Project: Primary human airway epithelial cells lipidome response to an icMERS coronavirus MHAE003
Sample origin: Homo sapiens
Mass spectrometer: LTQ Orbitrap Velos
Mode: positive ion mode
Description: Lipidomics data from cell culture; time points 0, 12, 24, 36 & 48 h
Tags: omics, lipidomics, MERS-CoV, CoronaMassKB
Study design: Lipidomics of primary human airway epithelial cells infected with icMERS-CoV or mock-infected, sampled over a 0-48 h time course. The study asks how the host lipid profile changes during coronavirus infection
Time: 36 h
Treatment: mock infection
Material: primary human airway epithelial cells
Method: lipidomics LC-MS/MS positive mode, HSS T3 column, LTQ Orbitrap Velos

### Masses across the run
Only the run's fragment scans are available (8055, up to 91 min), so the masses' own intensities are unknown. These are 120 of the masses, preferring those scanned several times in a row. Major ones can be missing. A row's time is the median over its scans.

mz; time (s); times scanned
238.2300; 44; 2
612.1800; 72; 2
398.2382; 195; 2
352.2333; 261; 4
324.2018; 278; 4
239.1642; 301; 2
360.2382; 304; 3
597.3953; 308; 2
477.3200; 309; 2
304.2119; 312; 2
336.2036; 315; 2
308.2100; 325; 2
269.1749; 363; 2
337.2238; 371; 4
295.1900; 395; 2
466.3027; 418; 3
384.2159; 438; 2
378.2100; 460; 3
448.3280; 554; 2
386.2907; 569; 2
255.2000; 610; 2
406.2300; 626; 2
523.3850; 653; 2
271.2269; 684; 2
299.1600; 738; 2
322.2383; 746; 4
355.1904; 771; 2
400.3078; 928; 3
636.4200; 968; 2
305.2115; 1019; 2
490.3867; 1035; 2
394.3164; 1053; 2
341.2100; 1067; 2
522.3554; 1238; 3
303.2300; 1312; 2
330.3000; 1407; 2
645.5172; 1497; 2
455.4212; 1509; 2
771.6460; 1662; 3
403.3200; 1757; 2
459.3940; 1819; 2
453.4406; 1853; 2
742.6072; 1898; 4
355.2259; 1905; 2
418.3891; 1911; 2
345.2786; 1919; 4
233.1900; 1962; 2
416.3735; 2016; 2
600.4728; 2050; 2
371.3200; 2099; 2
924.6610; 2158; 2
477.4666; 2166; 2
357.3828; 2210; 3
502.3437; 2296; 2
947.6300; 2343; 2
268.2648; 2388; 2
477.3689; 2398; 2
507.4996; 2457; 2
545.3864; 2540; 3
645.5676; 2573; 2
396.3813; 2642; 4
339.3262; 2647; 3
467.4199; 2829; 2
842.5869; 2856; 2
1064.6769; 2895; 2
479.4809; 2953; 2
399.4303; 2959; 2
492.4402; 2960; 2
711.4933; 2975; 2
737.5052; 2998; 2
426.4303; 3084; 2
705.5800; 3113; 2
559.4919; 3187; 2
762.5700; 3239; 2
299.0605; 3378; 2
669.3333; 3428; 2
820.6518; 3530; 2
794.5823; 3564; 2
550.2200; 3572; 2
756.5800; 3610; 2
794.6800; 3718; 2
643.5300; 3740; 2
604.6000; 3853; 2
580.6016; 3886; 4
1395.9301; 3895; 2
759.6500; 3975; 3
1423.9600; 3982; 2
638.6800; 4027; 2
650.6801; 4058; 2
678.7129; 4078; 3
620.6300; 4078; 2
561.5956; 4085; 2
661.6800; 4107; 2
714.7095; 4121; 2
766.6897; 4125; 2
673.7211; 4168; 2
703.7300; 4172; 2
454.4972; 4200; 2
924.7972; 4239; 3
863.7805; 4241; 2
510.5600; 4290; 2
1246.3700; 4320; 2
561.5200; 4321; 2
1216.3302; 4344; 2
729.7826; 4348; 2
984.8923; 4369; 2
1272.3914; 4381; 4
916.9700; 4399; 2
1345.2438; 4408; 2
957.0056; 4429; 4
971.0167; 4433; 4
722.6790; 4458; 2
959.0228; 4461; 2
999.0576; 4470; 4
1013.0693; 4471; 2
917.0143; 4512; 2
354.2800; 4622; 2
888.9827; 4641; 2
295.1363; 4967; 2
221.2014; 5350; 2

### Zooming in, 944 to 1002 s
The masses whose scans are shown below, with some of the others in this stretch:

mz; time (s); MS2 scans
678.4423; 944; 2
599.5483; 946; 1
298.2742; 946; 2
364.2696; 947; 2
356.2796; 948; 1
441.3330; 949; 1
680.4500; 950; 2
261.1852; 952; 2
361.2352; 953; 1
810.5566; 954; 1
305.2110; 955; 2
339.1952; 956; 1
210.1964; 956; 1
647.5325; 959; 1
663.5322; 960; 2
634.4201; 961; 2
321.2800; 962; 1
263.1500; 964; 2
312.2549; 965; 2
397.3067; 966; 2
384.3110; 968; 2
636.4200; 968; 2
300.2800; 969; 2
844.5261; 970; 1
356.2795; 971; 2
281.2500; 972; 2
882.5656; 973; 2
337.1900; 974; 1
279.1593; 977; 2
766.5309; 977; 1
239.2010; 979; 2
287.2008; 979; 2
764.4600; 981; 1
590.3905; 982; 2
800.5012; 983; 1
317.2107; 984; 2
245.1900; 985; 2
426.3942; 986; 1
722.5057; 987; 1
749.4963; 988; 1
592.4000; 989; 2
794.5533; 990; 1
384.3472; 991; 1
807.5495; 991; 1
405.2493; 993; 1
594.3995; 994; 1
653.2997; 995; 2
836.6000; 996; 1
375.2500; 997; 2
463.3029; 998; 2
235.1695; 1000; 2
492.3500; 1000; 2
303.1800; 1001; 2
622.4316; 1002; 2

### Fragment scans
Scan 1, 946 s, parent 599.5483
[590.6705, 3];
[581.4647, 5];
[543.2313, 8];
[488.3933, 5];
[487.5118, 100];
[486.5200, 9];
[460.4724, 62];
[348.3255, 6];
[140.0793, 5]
Best ion formula, uncertain: C35H67N8+. This scan alone may not settle the call. Confidence 0.76.
Structure candidates for C35H66N8 [M+H]+, most likely first: CC(C)(C)CC(C)(C)Nc1nc2nc(n1)N(C1CC(C)(C)NC(C)(C)C1)CCCCCCN2C1CC(C)(C)NC(C)(C)C1: 18%; Cc1nc(NC2CCCCC2)nc(N(CCCCCCN(C)C2CC(C)(C)NC(C)(C)C2)C2CC(C)(C)NC(C)(C)C2)n1: 4%; something else: 78%

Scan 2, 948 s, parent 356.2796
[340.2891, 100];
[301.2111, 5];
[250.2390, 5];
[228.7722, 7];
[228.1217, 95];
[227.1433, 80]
Best ion formula, uncertain: C20H38NO4+. This scan alone may not settle the call. Much of the strong signal is not assigned to this ion.

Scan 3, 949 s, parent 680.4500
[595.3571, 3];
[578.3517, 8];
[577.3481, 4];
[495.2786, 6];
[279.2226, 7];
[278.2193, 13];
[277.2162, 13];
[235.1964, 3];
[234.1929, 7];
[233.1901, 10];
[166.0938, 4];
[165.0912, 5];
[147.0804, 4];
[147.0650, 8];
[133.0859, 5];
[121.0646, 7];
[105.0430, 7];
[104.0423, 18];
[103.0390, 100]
Best ion formula, uncertain: C34H64NO12+. What was isolated is the M+2 isotope of that ion. Confidence 0.62.

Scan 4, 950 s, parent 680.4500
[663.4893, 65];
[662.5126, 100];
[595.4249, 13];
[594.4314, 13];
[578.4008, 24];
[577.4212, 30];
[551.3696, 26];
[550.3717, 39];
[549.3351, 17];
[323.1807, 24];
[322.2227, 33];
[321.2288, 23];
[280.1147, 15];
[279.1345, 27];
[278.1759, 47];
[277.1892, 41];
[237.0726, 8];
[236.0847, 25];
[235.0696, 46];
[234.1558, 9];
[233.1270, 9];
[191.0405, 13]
Best ion formula, uncertain: C34H64NO12+. What was isolated is the M+2 isotope of that ion. Confidence 0.57.

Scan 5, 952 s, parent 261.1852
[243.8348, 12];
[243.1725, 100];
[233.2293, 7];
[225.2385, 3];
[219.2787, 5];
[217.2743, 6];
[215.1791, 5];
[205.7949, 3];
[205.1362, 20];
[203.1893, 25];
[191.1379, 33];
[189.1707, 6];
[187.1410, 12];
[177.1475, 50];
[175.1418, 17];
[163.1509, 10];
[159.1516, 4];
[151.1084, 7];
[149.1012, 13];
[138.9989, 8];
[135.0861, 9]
Best ion formula, uncertain: C17H25O2+. Much of the strong signal is not assigned to this ion.

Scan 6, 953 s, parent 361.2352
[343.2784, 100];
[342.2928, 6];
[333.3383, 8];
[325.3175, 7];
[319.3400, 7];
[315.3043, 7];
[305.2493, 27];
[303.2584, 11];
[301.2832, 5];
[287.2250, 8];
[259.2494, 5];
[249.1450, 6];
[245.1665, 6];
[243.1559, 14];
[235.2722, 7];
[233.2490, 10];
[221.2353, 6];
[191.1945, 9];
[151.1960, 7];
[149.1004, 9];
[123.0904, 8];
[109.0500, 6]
Best ion formula, uncertain: C20H34NaO4+. This ion alone may not settle the call.

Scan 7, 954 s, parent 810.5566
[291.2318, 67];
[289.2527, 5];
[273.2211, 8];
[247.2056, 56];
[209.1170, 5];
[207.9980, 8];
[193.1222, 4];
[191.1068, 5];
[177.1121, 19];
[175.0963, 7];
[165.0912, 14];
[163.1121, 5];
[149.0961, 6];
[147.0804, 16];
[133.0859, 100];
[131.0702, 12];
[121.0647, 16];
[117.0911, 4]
Tentatively CCCCCCCCCc1ccc(OCCOCCOCCOCCOCCOCCOCCOCCOCCOCCOCCOCCOCCO)cc1 or a related isomer (C41H76O14, [M+NH4]+). Confidence 0.53.
Peak formulas, by exact mass: 117.0911: C6H13O2+; 121.0647: C8H9O+; 131.0702: C6H11O3+; 133.0859: C6H13O3+; 147.0804: C10H11O+; 149.0961: C10H13O+; 163.1121: C11H15O+; 165.0912: C10H13O2+; 175.0963: C8H15O4+; 177.1121: C8H17O4+; 191.1068: C12H15O2+; 193.1222: C12H17O2+; 209.1170: C12H17O3+; 247.2056: C17H27O+; 273.2211: C19H29O+; 289.2527: C20H33O+; 291.2318: C19H31O2+
Structure candidates for C41H76O14 [M+NH4]+, most likely first: CCCCCCCCCc1ccc(OCCOCCOCCOCCOCCOCCOCCOCCOCCOCCOCCOCCOCCO)cc1: 38%; CCC(C)CCC(CC)c1ccc(OCCOCCOCCOCCOCCOCCOCCOCCOCCOCCOCCOCCOCCO)cc1: 6%; CCCCCCC(C)(C)c1ccc(OCCOCCOCCOCCOCCOCCOCCOCCOCCOCCOCCOCCOCCO)cc1: 5%; CCCCCC(C)(CC)c1ccc(OCCOCCOCCOCCOCCOCCOCCOCCOCCOCCOCCOCCOCCO)cc1: 4%; something else: 47%

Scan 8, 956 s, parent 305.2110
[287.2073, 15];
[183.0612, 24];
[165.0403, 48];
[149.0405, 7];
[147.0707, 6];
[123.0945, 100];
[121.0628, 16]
Composition C19H29O3+; not identified further. This scan alone may not settle the call. Much of the strong signal is not assigned to this ion.

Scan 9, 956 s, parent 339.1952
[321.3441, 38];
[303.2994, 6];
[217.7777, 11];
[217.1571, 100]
Best ion formula, uncertain: C22H27O3+. Confidence 0.73.
Peak formulas, by exact mass: 217.1571: C15H21O+

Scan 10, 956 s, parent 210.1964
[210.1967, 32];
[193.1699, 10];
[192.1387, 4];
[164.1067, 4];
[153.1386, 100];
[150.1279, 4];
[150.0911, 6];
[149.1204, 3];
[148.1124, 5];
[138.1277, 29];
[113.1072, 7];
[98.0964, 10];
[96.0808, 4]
Likely formula C12H23N3 ([M+H]+, ion C12H24N3+). Confidence 0.85.
Peak formulas, by exact mass: 96.0808: C6H10N+; 98.0964: C6H12N+; 113.1072: C6H13N2+ (C6H11N lost); 138.1277: C9H16N+ (C3H8N2 lost); 153.1386: C9H17N2+ (C3H7N lost); 193.1699: C12H21N2+ (NH3 lost); 210.1967: C12H24N3+ (precursor)

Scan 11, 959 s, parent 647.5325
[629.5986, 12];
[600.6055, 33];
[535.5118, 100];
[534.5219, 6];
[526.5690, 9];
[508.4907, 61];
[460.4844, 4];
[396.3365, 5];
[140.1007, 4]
Reads as inorganic or metal-containing ion. Confidence 0.80.

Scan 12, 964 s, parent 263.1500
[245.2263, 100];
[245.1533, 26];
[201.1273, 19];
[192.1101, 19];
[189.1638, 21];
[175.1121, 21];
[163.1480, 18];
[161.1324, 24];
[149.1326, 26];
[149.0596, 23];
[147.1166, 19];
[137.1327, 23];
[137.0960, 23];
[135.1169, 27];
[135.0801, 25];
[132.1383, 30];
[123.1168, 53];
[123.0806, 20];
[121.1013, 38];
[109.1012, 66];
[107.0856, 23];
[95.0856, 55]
Small ions: 161.1324 C12H17+, 147.1166 C11H15+, 135.1169 C10H15+, 132.1383 C7H18NO+, 123.1168 C9H15+, 109.1012 C8H13+, 107.0856 C8H11+, 95.0856 C7H11+. No formula scored well. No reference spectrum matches.

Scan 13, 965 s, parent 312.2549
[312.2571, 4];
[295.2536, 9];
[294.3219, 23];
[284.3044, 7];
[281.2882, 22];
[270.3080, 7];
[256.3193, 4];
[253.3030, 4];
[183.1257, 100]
Best ion formula, uncertain: C18H34NO3+. This scan alone may not settle the call. Confidence 0.61.

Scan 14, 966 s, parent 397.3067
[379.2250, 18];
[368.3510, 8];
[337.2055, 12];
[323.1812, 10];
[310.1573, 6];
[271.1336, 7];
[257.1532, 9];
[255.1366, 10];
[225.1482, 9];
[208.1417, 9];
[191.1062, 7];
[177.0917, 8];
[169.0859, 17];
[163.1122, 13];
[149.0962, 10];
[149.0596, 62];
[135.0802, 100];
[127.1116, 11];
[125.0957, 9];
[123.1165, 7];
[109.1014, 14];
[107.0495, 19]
Small ions: 163.1122 C11H15O+, 123.1165 C9H15+, 109.1014 C8H13+. Candidate ion formulas, none certain: C22H41N2O4+ 0.13; C27H41O2+ 0.10. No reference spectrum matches.

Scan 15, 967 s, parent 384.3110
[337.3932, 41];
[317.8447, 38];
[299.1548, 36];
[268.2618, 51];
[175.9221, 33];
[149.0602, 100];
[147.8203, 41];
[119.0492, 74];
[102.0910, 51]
Best ion formula, uncertain: C22H42NO4+. Confidence 0.74.
Peak formulas, by exact mass: 102.0910: C5H12NO+; 119.0492: C8H7O+; 149.0602: C9H9O2+; 268.2618: C17H34NO+

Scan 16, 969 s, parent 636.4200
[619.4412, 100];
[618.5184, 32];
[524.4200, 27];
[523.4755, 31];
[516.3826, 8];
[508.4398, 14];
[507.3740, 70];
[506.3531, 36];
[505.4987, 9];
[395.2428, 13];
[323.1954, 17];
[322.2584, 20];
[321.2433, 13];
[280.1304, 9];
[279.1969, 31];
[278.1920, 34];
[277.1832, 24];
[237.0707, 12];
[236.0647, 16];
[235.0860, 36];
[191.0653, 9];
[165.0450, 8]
Best ion formula, uncertain: C32H60NO11+. What was isolated is the M+2 isotope of that ion.

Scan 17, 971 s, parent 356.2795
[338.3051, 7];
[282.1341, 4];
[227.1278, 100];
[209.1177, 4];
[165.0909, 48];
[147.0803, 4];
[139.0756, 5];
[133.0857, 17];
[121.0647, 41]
[M+NH4]+ of C20H34O4; best candidate, uncertain: CC(C)(C)CC(C)(C)c1ccc(OCCOCCOCCO)cc1. Confidence 0.65.
Peak formulas, by exact mass: 121.0647: C8H9O+; 139.0756: C8H11O2+; 165.0909: C10H13O2+; 227.1278: C12H19O4+
Structure candidates for C20H34O4 [M+NH4]+, most likely first: CC(C)(C)CC(C)(C)c1ccc(OCCOCCOCCO)cc1: 65%; CCCCCC(C)(C)c1ccc(OCCOCCOCCO)cc1: 6%; something else: 29%

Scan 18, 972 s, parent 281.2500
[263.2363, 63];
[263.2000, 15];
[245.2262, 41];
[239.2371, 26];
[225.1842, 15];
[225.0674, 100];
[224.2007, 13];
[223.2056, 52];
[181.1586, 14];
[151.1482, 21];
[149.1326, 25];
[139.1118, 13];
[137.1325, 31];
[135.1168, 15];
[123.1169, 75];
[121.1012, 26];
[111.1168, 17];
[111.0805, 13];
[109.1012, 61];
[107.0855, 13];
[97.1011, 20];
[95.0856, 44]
No formula scored well. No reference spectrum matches.

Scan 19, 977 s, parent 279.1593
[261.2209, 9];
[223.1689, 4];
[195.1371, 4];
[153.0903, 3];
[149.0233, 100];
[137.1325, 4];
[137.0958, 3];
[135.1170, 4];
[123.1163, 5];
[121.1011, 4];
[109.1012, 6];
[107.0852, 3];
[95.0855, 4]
Likely formula C16H22O4 ([M+H]+, ion C16H23O4+). Confidence 0.92.
Peak formulas, by exact mass: 95.0855: C7H11+; 109.1012: C8H13+; 121.1011: C9H13+; 123.1163: C9H15+; 149.0233: C8H5O3+

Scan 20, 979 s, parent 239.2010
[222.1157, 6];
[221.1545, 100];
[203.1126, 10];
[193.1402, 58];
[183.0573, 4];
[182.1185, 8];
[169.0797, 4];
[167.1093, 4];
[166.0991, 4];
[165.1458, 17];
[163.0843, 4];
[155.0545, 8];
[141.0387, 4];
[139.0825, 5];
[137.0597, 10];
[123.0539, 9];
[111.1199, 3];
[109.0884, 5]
Best ion formula, uncertain: C15H27O2+. This scan alone may not settle the call. Much of the strong signal is not assigned to this ion.

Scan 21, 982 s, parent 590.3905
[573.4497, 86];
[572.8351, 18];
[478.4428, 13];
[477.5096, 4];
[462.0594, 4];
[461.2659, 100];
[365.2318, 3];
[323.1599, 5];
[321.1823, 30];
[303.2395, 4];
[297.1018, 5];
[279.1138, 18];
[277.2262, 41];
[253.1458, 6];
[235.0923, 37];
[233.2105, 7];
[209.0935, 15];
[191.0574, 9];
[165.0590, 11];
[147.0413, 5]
Composition C30H56NO10+; not identified further. This scan alone may not settle the call. Much of the strong signal is not assigned to this ion.

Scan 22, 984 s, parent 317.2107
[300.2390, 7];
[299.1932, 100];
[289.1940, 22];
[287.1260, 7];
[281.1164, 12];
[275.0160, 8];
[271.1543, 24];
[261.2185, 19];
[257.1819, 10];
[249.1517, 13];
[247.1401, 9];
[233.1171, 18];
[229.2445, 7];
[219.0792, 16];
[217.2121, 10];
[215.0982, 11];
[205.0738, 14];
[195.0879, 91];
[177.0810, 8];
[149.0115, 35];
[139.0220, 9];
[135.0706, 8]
Composition C20H29O3+; not identified further. This scan alone may not settle the call. Much of the strong signal is not assigned to this ion.

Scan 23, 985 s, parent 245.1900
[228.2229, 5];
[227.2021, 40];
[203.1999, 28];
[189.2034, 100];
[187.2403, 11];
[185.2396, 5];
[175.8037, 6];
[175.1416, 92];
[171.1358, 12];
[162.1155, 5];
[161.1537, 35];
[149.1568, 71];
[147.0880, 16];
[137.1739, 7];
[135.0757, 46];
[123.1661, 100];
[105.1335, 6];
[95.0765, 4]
Composition C17H25O+; not identified further. This scan alone may not settle the call. Much of the strong signal is not assigned to this ion.

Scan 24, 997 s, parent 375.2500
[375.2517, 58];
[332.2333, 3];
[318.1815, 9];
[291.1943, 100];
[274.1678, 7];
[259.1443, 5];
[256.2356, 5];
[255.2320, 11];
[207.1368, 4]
Candidate ion formulas, none certain: C21H36NaO4+ 0.09. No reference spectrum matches.

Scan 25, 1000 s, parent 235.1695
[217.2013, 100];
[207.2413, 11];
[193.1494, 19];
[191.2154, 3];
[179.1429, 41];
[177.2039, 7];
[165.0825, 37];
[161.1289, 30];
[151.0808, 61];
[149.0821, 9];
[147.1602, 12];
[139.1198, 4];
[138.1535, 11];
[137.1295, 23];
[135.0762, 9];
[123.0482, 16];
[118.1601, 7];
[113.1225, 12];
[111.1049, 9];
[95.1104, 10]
Composition C15H23O2+; not identified further. This scan alone may not settle the call. Much of the strong signal is not assigned to this ion.

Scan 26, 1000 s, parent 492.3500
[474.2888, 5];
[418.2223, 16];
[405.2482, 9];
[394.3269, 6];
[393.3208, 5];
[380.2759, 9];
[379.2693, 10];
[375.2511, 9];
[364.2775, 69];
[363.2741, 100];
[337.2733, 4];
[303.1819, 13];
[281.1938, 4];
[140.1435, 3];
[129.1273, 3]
Candidate ion formulas, none certain: C29H50NO3S+ 0.26. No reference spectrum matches.

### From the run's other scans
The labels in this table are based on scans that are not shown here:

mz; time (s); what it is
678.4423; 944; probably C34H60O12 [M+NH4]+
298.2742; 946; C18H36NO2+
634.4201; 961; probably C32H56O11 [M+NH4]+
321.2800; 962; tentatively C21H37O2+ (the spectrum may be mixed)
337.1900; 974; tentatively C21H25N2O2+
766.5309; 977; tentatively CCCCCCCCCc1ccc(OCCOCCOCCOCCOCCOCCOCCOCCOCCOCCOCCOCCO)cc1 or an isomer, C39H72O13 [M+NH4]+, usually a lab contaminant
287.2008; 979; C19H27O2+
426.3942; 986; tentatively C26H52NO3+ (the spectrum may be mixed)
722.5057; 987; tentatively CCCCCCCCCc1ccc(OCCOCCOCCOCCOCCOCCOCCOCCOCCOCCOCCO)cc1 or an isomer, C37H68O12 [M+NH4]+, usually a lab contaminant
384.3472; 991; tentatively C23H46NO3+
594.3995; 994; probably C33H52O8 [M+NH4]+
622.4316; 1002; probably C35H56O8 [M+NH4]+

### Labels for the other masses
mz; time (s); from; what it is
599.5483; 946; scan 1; tentatively C35H67N8+
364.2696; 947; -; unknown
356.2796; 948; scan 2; tentatively C20H38NO4+ (the spectrum may be mixed)
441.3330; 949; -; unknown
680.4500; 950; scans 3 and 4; perhaps an isotope peak of C34H64NO12+
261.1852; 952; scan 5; tentatively C17H25O2+ (the spectrum may be mixed)
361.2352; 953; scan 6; tentatively C20H34NaO4+
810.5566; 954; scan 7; tentatively CCCCCCCCCc1ccc(OCCOCCOCCOCCOCCOCCOCCOCCOCCOCCOCCOCCOCCO)cc1 or an isomer, C41H76O14 [M+NH4]+, usually a lab contaminant
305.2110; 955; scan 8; probably C19H29O3+ (the spectrum may be mixed)
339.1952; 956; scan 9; tentatively C22H27O3+
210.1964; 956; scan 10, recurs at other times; probably C12H23N3 [M+H]+ (perhaps background, or a peak's tail)
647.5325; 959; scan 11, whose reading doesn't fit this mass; unknown
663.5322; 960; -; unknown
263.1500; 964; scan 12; unknown
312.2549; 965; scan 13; tentatively C18H34NO3+
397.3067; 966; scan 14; unknown
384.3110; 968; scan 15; tentatively C22H42NO4+
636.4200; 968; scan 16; perhaps an isotope peak of C32H60NO11+
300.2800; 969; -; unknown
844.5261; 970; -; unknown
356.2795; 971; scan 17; tentatively CC(C)(C)CC(C)(C)c1ccc(OCCOCCOCCO)cc1, C20H34O4 [M+NH4]+, usually a lab contaminant
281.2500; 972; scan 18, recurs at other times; unknown (perhaps background, or a peak's tail)
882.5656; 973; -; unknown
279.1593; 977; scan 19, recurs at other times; probably C16H22O4 [M+H]+ (perhaps background, or a peak's tail)
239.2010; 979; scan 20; tentatively C15H27O2+ (the spectrum may be mixed)
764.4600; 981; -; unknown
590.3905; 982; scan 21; probably C30H56NO10+ (the spectrum may be mixed)
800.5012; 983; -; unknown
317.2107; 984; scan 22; probably C20H29O3+ (the spectrum may be mixed)
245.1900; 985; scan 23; probably C17H25O+ (the spectrum may be mixed)
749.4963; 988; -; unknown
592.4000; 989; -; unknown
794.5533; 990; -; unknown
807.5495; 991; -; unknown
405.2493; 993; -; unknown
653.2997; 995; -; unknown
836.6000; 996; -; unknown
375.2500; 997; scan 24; unknown
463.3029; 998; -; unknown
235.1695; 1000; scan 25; probably C15H23O2+ (the spectrum may be mixed)
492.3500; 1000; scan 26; unknown
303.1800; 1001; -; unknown